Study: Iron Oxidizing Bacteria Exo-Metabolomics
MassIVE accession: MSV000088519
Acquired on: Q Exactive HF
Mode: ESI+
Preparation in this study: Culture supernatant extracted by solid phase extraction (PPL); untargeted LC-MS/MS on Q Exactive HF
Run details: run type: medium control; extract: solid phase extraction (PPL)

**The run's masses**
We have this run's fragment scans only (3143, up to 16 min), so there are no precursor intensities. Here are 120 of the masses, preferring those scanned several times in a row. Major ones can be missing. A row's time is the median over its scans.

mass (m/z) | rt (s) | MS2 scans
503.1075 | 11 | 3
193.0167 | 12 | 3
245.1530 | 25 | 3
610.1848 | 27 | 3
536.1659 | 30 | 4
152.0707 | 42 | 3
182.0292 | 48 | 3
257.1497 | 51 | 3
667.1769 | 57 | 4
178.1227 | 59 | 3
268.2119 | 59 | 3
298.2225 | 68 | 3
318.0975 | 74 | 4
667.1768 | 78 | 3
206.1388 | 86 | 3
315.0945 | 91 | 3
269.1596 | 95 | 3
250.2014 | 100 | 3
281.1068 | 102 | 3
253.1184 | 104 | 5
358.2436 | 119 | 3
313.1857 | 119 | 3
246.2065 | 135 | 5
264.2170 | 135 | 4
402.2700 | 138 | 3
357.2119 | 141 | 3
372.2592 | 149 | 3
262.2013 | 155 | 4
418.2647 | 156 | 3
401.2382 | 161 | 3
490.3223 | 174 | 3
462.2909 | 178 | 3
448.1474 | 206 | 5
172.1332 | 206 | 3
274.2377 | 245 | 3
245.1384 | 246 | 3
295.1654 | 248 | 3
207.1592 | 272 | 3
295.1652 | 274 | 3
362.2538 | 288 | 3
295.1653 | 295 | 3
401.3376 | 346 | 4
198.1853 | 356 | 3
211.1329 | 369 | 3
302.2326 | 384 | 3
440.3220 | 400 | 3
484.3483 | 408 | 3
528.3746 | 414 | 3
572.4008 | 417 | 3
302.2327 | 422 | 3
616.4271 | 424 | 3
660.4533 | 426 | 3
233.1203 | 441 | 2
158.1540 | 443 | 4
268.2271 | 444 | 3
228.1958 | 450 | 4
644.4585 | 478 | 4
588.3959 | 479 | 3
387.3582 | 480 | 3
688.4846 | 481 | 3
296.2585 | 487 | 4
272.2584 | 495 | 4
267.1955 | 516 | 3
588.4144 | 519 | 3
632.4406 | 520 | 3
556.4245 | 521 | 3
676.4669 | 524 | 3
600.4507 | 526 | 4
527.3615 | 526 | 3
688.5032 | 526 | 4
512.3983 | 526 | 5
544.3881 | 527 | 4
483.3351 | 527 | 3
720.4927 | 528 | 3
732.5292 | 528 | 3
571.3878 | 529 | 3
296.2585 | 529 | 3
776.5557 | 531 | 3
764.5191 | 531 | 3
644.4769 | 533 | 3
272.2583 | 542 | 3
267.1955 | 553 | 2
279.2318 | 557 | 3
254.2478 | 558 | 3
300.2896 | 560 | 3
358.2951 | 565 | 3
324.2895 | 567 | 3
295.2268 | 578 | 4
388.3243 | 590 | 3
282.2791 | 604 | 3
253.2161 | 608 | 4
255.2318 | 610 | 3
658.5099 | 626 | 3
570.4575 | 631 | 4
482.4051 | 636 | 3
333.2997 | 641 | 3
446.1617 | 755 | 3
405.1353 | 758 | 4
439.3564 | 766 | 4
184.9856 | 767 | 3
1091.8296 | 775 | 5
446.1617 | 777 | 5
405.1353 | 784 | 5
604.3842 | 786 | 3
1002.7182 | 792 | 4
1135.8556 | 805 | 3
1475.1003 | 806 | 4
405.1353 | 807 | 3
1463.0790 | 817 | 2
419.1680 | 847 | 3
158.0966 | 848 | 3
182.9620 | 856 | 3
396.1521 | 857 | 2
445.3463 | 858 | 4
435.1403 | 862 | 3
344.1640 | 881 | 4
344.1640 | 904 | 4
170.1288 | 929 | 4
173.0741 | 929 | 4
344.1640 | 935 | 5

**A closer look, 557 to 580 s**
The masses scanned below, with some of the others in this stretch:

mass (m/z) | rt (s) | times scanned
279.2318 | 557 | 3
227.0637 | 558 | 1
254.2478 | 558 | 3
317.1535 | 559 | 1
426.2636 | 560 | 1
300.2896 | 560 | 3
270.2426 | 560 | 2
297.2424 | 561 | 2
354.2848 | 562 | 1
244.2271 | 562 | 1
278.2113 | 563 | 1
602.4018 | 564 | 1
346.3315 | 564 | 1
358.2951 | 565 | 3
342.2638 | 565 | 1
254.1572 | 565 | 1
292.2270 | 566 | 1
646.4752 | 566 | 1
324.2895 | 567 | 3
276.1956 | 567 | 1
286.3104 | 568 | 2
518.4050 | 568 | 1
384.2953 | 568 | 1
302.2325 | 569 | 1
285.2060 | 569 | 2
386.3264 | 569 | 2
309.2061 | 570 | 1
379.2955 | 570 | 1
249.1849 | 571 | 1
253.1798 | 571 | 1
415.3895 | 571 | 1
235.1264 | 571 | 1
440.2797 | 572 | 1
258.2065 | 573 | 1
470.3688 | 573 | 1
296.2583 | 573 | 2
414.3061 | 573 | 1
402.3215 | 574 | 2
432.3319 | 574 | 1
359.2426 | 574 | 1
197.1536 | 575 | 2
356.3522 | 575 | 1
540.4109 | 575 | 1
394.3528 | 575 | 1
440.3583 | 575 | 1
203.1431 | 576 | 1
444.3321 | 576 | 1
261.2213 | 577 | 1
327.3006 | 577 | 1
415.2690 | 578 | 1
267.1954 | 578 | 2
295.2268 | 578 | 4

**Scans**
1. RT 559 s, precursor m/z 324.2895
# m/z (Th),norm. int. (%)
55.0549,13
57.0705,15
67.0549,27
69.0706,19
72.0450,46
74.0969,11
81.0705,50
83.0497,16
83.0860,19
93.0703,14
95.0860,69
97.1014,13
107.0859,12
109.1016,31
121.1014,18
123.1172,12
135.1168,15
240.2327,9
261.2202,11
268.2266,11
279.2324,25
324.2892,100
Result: Ion formula C20H38NO2+; adduct and structure open. Confidence 1.00. Class: Fatty Acyls.
Fragment ions: 55.0549 C4H7+; 57.0705 C4H9+; 67.0549 C5H7+; 69.0706 C5H9+; 81.0705 C6H9+; 83.0497 C5H7O+; 83.0860 C6H11+; 93.0703 C7H9+; 95.0860 C7H11+; 97.1014 C7H13+; 107.0859 C8H11+; 109.1016 C8H13+; 121.1014 C9H13+; 123.1172 C9H15+; 135.1168 C10H15+; 240.2327 C15H30NO+ loss of C5H8O; 279.2324 C18H31O2+ loss of C2H7N; 324.2892 precursor

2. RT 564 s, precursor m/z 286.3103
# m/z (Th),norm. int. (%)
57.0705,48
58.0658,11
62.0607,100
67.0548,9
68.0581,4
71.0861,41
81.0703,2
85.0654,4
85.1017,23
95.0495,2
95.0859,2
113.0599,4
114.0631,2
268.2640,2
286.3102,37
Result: C18H40NO+; most likely C18H39NO as [M+H]+. No structure assigned. Confidence 0.94.
Fragment ions: 57.0705 C4H9+; 58.0658 C3H8N+; 62.0607 C2H8NO+; 67.0548 C5H7+; 71.0861 C5H11+; 85.0654 C5H9O+; 85.1017 C6H13+; 286.3102 precursor
Chance of each structure for C18H39NO [M+H]+: 2-(hexadecan-2-ylamino)ethanol, CCCCCCCCCCCCCCC(C)NCCO 10%; not listed 90%

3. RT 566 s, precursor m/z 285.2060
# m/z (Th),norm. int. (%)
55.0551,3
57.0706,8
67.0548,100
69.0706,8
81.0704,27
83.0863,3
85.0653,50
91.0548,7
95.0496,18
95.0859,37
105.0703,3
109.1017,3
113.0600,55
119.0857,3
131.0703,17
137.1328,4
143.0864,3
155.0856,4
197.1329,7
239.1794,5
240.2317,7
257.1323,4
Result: Ion formula C16H29O4+; adduct and structure open. Confidence 1.00.
Fragment ions: 57.0706 C4H9+; 67.0548 C5H7+; 69.0706 C5H9+; 81.0704 C6H9+; 85.0653 C5H9O+; 91.0548 C7H7+; 95.0496 C6H7O+; 95.0859 C7H11+; 113.0600 C6H9O2+; 131.0703 C6H11O3+; 137.1328 C10H17+; 197.1329 C15H17+

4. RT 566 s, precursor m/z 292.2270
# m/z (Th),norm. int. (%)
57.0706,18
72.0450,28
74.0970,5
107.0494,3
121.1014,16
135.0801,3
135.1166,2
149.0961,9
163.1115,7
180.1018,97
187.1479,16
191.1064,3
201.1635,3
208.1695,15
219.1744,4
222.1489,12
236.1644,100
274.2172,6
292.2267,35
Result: C18H30NO2+; most likely C18H29NO2 as [M+H]+. No structure assigned. Confidence 0.93. Class: Benzene and substituted derivatives.
Fragment ions: 57.0706 C4H9+; 72.0450 C3H6NO+; 74.0970 C4H12N+; 121.1014 C9H13+; 149.0961 C10H13O+; 163.1115 C11H15O+; 180.1018 C10H14NO2+; 187.1479 C14H19+; 208.1695 C13H22NO+ loss of C5H8O; 222.1489 C13H20NO2+ loss of C5H10; 236.1644 C14H22NO2+ loss of C4H8; 274.2172 C18H28NO+ loss of H2O; 292.2267 precursor
Chance of each structure for C18H29NO2 [M+H]+: 3-(3,5-ditert-butyl-4-hydroxyphenyl)-2-methylpropanamide, CC(Cc1cc(C(C)(C)C)c(O)c(C(C)(C)C)c1)C(N)=O 13%; not listed 87%

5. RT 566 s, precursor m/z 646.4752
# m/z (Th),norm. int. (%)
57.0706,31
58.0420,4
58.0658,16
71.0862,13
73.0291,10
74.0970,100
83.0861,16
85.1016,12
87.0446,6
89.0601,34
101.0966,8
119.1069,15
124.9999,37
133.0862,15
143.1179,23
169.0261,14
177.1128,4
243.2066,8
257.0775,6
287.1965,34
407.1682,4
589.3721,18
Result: Best ion formula, uncertain: C31H68NO12+. The call may need more than this one scan. Confidence 0.55.
Fragment ions: 57.0706 C4H9+; 71.0862 C5H11+; 73.0291 C3H5O2+; 83.0861 C6H11+; 85.1016 C6H13+; 87.0446 C4H7O2+; 89.0601 C4H9O2+; 101.0966 C6H13O+; 119.1069 C6H15O2+; 133.0862 C6H13O3+; 177.1128 C8H17O4+

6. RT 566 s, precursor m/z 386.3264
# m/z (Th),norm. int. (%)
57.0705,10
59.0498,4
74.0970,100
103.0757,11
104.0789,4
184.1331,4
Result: Ion formula C22H44NO4+; adduct and structure open. Confidence 0.97.
Fragment ions: 57.0705 C4H9+; 59.0498 C3H7O+; 74.0970 C4H12N+; 103.0757 C5H11O2+

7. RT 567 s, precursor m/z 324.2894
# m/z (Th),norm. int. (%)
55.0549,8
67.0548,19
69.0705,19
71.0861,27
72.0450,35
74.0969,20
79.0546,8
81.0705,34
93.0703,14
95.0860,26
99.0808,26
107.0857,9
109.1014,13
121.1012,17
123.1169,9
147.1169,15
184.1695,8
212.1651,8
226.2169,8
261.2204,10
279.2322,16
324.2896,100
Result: C20H38NO2+; most likely C20H37NO2 as [M+H]+. No structure assigned. Confidence 0.80.
Fragment ions: 55.0549 C4H7+; 67.0548 C5H7+; 69.0705 C5H9+; 71.0861 C5H11+; 72.0450 C3H6NO+; 74.0969 C4H12N+; 79.0546 C6H7+; 81.0705 C6H9+; 93.0703 C7H9+; 95.0860 C7H11+; 99.0808 C6H11O+; 107.0857 C8H11+; 109.1014 C8H13+; 121.1012 C9H13+; 123.1169 C9H15+; 147.1169 C11H15+; 184.1695 C11H22NO+; 212.1651 C12H22NO2+; 226.2169 C14H28NO+ loss of C6H10O; 279.2322 C18H31O2+ loss of C2H7N; 324.2896 precursor

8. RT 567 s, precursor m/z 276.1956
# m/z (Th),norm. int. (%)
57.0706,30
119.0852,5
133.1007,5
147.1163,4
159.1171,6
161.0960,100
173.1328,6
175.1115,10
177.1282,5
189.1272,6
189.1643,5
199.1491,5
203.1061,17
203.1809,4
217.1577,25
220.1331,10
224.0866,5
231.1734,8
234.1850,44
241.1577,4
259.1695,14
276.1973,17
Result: Ion formula C17H26NO2+; adduct and structure open. Confidence 0.98.
Fragment ions: 57.0706 C4H9+; 119.0852 C9H11+; 133.1007 C10H13+; 159.1171 C12H15+; 161.0960 C11H13O+; 173.1328 C13H17+; 175.1115 C12H15O+; 177.1282 C12H17O+ loss of C5H9NO; 189.1272 C13H17O+ loss of C4H9NO; 189.1643 C14H21+ loss of C3H5NO2; 199.1491 C15H19+ loss of C2H7NO2; 203.1809 C15H23+ loss of C2H3NO2; 220.1331 C13H18NO2+ loss of C4H8; 259.1695 C17H23O2+ loss of NH3; 276.1973 precursor

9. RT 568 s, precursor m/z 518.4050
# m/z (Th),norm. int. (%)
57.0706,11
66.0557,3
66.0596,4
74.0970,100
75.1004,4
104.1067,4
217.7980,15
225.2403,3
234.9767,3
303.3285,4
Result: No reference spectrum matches. Candidate ion formulas, none certain: C28H56NO7+ 0.22. Fragments with one fitting formula: 74.0970 C4H12N+.

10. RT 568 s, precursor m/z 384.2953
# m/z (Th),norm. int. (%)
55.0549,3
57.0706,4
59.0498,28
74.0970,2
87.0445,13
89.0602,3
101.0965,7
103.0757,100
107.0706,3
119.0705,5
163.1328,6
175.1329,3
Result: C18H42NO7+; most likely C18H38O7 as [M+NH4]+. No structure assigned. Confidence 0.94.
Fragment ions: 57.0706 C4H9+; 59.0498 C3H7O+; 87.0445 C4H7O2+; 101.0965 C6H13O+; 103.0757 C5H11O2+; 119.0705 C5H11O3+; 163.1328 C8H19O3+
Chance of each structure for C18H38O7 [M+NH4]+: CCCCOCCOCCOCOCOCCOCCOCCCC (in silico) 21%; not listed 79%

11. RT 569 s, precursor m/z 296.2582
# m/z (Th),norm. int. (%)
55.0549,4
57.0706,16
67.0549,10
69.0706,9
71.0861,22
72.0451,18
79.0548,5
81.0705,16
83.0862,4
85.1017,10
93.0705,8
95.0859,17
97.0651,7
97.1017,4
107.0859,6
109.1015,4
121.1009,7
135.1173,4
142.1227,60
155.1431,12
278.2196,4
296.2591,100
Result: Ion formula C18H34NO2+; adduct and structure open. Confidence 1.00.
Fragment ions: 55.0549 C4H7+; 57.0706 C4H9+; 67.0549 C5H7+; 69.0706 C5H9+; 71.0861 C5H11+; 72.0451 C3H6NO+; 79.0548 C6H7+; 81.0705 C6H9+; 83.0862 C6H11+; 85.1017 C6H13+; 93.0705 C7H9+; 95.0859 C7H11+; 97.0651 C6H9O+; 97.1017 C7H13+; 107.0859 C8H11+; 109.1015 C8H13+; 121.1009 C9H13+; 135.1173 C10H15+; 142.1227 C8H16NO+; 155.1431 C10H19O+; 296.2591 precursor

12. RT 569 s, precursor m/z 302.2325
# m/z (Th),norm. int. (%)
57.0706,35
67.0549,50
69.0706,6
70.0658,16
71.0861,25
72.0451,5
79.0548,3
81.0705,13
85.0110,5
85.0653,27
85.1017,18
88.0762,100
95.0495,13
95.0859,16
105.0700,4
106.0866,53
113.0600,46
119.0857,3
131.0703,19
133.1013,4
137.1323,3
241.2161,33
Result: Ion formula C16H32NO4+; adduct and structure open. Confidence 0.99.
Fragment ions: 57.0706 C4H9+; 67.0549 C5H7+; 69.0706 C5H9+; 71.0861 C5H11+; 81.0705 C6H9+; 85.0653 C5H9O+; 85.1017 C6H13+; 95.0495 C6H7O+; 95.0859 C7H11+; 105.0700 C8H9+; 113.0600 C6H9O2+; 131.0703 C6H11O3+; 133.1013 C10H13+; 241.2161 C15H29O2+ loss of CH3NO2

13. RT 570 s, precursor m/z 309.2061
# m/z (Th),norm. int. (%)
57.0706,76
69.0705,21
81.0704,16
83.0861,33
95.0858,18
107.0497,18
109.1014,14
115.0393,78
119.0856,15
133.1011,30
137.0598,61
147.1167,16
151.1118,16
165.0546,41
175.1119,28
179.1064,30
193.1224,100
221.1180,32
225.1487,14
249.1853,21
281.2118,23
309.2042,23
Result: Ion formula C18H29O4+; adduct and structure open. Confidence 1.00.
Fragment ions: 57.0706 C4H9+; 69.0705 C5H9+; 81.0704 C6H9+; 83.0861 C6H11+; 95.0858 C7H11+; 107.0497 C7H7O+; 109.1014 C8H13+; 115.0393 C5H7O3+; 119.0856 C9H11+; 133.1011 C10H13+; 137.0598 C8H9O2+; 147.1167 C11H15+; 151.1118 C10H15O+; 165.0546 C9H9O3+; 175.1119 C12H15O+; 179.1064 C11H15O2+; 193.1224 C12H17O2+; 221.1180 C13H17O3+ loss of C5H12O; 225.1487 C13H21O3+ loss of C5H8O; 249.1853 C16H25O2+ loss of C2H4O2; 281.2118 C17H29O3+ loss of CO; 309.2042 precursor

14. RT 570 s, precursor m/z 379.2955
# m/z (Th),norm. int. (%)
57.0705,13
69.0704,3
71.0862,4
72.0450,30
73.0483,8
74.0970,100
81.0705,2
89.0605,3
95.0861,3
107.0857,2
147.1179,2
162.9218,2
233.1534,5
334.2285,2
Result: Best ion formula, uncertain: C22H39N2O3+. The call may need more than this one scan. Confidence 0.57.
Fragment ions: 57.0705 C4H9+; 71.0862 C5H11+; 72.0450 C3H6NO+; 74.0970 C4H12N+

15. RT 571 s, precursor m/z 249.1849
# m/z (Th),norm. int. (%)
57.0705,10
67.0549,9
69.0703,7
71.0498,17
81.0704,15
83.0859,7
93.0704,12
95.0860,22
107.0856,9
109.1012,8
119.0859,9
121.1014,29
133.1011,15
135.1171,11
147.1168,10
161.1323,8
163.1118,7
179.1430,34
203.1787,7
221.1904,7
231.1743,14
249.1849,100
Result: Ion formula C16H25O2+; adduct and structure open. Confidence 0.99.
Fragment ions: 57.0705 C4H9+; 67.0549 C5H7+; 69.0703 C5H9+; 71.0498 C4H7O+; 81.0704 C6H9+; 83.0859 C6H11+; 93.0704 C7H9+; 95.0860 C7H11+; 107.0856 C8H11+; 109.1012 C8H13+; 119.0859 C9H11+; 121.1014 C9H13+; 133.1011 C10H13+; 135.1171 C10H15+; 147.1168 C11H15+; 161.1323 C12H17+ loss of C4H8O2; 163.1118 C11H15O+ loss of C5H10O; 179.1430 C12H19O+ loss of C4H6O; 221.1904 C15H25O+ loss of CO; 231.1743 C16H23O+ loss of H2O; 249.1849 precursor

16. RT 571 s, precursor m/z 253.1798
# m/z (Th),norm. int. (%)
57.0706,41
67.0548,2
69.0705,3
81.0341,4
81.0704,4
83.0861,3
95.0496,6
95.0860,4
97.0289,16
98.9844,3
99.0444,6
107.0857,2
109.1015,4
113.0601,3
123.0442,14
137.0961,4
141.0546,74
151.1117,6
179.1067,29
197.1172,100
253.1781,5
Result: C15H25O3+; most likely C15H24O3 as [M+H]+. No structure assigned. Confidence 0.94.
Fragment ions: 57.0706 C4H9+; 95.0496 C6H7O+; 97.0289 C5H5O2+; 99.0444 C5H7O2+; 123.0442 C7H7O2+; 141.0546 C7H9O3+; 151.1117 C10H15O+; 179.1067 C11H15O2+ loss of C4H10O; 197.1172 C11H17O3+ loss of C4H8; 253.1781 precursor
Chance of each structure for C15H24O3 [M+H]+: 5,7-ditert-butyl-8-oxabicyclo[3.2.1]octane-3,6-dione, CC(C)(C)C1C(=O)C2(C(C)(C)C)CC(=O)CC1O2 9%; CC(C)(C)CC(=O)C=CC=CC(=O)OC(C)(C)C (in silico) 4%; not listed 87%

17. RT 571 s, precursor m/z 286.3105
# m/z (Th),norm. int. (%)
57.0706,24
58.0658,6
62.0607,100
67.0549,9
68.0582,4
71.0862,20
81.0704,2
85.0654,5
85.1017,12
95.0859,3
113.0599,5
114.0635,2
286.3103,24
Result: C18H40NO+; most likely C18H39NO as [M+H]+. No structure assigned. Confidence 0.93.
Fragment ions: 57.0706 C4H9+; 58.0658 C3H8N+; 62.0607 C2H8NO+; 67.0549 C5H7+; 71.0862 C5H11+; 85.0654 C5H9O+; 85.1017 C6H13+; 286.3103 precursor
Chance of each structure for C18H39NO [M+H]+: 2-(hexadecan-2-ylamino)ethanol, CCCCCCCCCCCCCCC(C)NCCO 10%; not listed 90%

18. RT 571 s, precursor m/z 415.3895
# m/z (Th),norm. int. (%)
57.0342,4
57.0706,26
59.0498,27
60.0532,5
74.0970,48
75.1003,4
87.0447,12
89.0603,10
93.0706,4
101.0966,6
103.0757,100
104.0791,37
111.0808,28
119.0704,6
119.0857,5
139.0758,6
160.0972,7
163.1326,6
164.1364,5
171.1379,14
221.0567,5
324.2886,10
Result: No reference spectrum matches. No confident formula. Fragments with one fitting formula: 160.0972 C7H14NO3+, 139.0758 C8H11O2+, 119.0704 C5H11O3+, 111.0808 C7H11O+, 103.0757 C5H11O2+, 101.0966 C6H13O+, 89.0603 C4H9O2+, 87.0447 C4H7O2+, 74.0970 C4H12N+.

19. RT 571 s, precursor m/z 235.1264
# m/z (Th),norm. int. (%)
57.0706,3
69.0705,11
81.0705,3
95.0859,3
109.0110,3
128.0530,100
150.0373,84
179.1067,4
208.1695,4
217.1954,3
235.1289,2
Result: C13H19N2S+; most likely C13H18N2S as [M+H]+. No structure assigned. Confidence 0.92.
Fragment ions: 69.0705 C5H9+; 128.0530 C6H10NS+; 150.0373 C8H8NS+ loss of C5H11N; 235.1289 precursor
Chance of each structure for C13H18N2S [M+H]+: CN(C(=S)N1CCCCC1)c1ccccc1 (in silico) 17%; 2-(1-methyl-4-pyridinylidene)-1-piperidin-1-ylethanethione, CN1C=CC(=CC(=S)N2CCCCC2)C=C1 4%; not listed 79%

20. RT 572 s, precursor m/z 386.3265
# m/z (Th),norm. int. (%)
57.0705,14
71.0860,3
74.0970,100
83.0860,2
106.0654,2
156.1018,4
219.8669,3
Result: Ion formula C22H44NO4+; adduct and structure open. Confidence 0.97.
Fragment ions: 57.0705 C4H9+; 74.0970 C4H12N+; 156.1018 C8H14NO2+

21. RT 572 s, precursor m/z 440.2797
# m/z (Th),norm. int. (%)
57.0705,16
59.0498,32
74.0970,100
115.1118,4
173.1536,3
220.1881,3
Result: Best ion formula, uncertain: C27H38NO4+. Confidence 0.64.
Fragment ions: 57.0705 C4H9+; 59.0498 C3H7O+; 74.0970 C4H12N+; 115.1118 C7H15O+

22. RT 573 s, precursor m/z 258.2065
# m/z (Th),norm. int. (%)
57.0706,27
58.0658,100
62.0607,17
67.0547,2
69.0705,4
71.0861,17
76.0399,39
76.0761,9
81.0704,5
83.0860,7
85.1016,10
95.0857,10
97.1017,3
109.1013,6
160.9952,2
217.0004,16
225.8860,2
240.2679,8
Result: Likely N-Lauroylglycine, CCCCCCCCCCCC(=O)NCC(=O)O or a close isomer (C14H27NO3, [M+H]+). Confidence 0.88.
Fragment ions: 57.0706 C4H9+; 58.0658 C3H8N+; 62.0607 C2H8NO+; 69.0705 C5H9+; 71.0861 C5H11+; 76.0399 C2H6NO2+; 76.0761 C3H10NO+; 81.0704 C6H9+; 83.0860 C6H11+; 85.1016 C6H13+; 95.0857 C7H11+; 109.1013 C8H13+

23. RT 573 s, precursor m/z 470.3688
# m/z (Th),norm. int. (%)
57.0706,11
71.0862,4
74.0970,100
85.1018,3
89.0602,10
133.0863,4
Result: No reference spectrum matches. No confident formula. Fragments with one fitting formula: 89.0602 C4H9O2+, 74.0970 C4H12N+.

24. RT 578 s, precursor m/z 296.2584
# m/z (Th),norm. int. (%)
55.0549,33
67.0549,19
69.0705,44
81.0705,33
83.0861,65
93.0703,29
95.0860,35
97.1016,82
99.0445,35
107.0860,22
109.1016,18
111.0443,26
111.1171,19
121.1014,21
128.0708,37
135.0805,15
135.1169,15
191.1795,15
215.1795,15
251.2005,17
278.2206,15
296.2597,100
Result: Level 3: related to FA 18:1 amide, with +O -H2 (+13.9793 Da). Formula C18H33NO2, [M+H]+. Treat the relationship as a lead only.
Fragment ions: 55.0549 C4H7+; 67.0549 C5H7+; 69.0705 C5H9+; 81.0705 C6H9+; 83.0861 C6H11+; 93.0703 C7H9+; 95.0860 C7H11+; 97.1016 C7H13+; 99.0445 C5H7O2+; 107.0860 C8H11+; 109.1016 C8H13+; 111.0443 C6H7O2+; 111.1171 C8H15+; 121.1014 C9H13+; 128.0708 C6H10NO2+; 135.0805 C9H11O+; 135.1169 C10H15+; 296.2597 precursor

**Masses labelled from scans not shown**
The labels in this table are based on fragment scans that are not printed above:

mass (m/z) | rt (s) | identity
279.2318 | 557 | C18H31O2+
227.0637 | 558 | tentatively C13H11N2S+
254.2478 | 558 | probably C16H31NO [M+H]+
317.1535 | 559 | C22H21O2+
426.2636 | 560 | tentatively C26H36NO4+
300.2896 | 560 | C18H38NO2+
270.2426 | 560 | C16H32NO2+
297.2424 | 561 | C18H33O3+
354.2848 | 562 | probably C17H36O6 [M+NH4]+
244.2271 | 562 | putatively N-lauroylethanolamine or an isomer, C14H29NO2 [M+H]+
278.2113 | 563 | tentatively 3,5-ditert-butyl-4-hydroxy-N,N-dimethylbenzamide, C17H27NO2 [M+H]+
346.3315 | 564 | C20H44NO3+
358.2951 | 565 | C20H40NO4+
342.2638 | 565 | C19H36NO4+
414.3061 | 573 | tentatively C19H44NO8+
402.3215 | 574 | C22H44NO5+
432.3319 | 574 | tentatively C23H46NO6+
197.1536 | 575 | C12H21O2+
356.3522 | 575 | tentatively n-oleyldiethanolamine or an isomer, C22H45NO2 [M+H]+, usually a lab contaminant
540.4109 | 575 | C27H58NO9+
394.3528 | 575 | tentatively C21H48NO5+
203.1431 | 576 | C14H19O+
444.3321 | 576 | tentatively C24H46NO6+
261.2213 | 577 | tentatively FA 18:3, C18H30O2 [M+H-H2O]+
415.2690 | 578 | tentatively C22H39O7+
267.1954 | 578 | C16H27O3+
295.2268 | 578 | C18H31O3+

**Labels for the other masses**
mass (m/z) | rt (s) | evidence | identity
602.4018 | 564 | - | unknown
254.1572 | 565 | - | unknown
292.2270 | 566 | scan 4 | probably C18H29NO2 [M+H]+
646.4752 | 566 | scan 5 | tentatively C31H68NO12+
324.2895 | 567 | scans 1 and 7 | probably C20H37NO2 [M+H]+
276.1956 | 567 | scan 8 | C17H26NO2+
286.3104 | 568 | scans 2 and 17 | probably C18H39NO [M+H]+
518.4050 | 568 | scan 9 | unknown
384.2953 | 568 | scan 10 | probably C18H38O7 [M+NH4]+
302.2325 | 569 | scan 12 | C16H32NO4+
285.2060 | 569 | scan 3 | C16H29O4+
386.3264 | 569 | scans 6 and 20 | C22H44NO4+
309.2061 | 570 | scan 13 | C18H29O4+
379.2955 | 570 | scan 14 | tentatively C22H39N2O3+
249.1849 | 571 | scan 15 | C16H25O2+
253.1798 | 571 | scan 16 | probably C15H24O3 [M+H]+
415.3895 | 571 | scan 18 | unknown
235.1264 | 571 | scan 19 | probably C13H18N2S [M+H]+
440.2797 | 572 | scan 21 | tentatively C27H38NO4+
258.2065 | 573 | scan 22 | likely N-Lauroylglycine or an isomer, C14H27NO3 [M+H]+
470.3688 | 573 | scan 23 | unknown
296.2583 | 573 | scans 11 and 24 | probably C18H33NO2 [M+H]+
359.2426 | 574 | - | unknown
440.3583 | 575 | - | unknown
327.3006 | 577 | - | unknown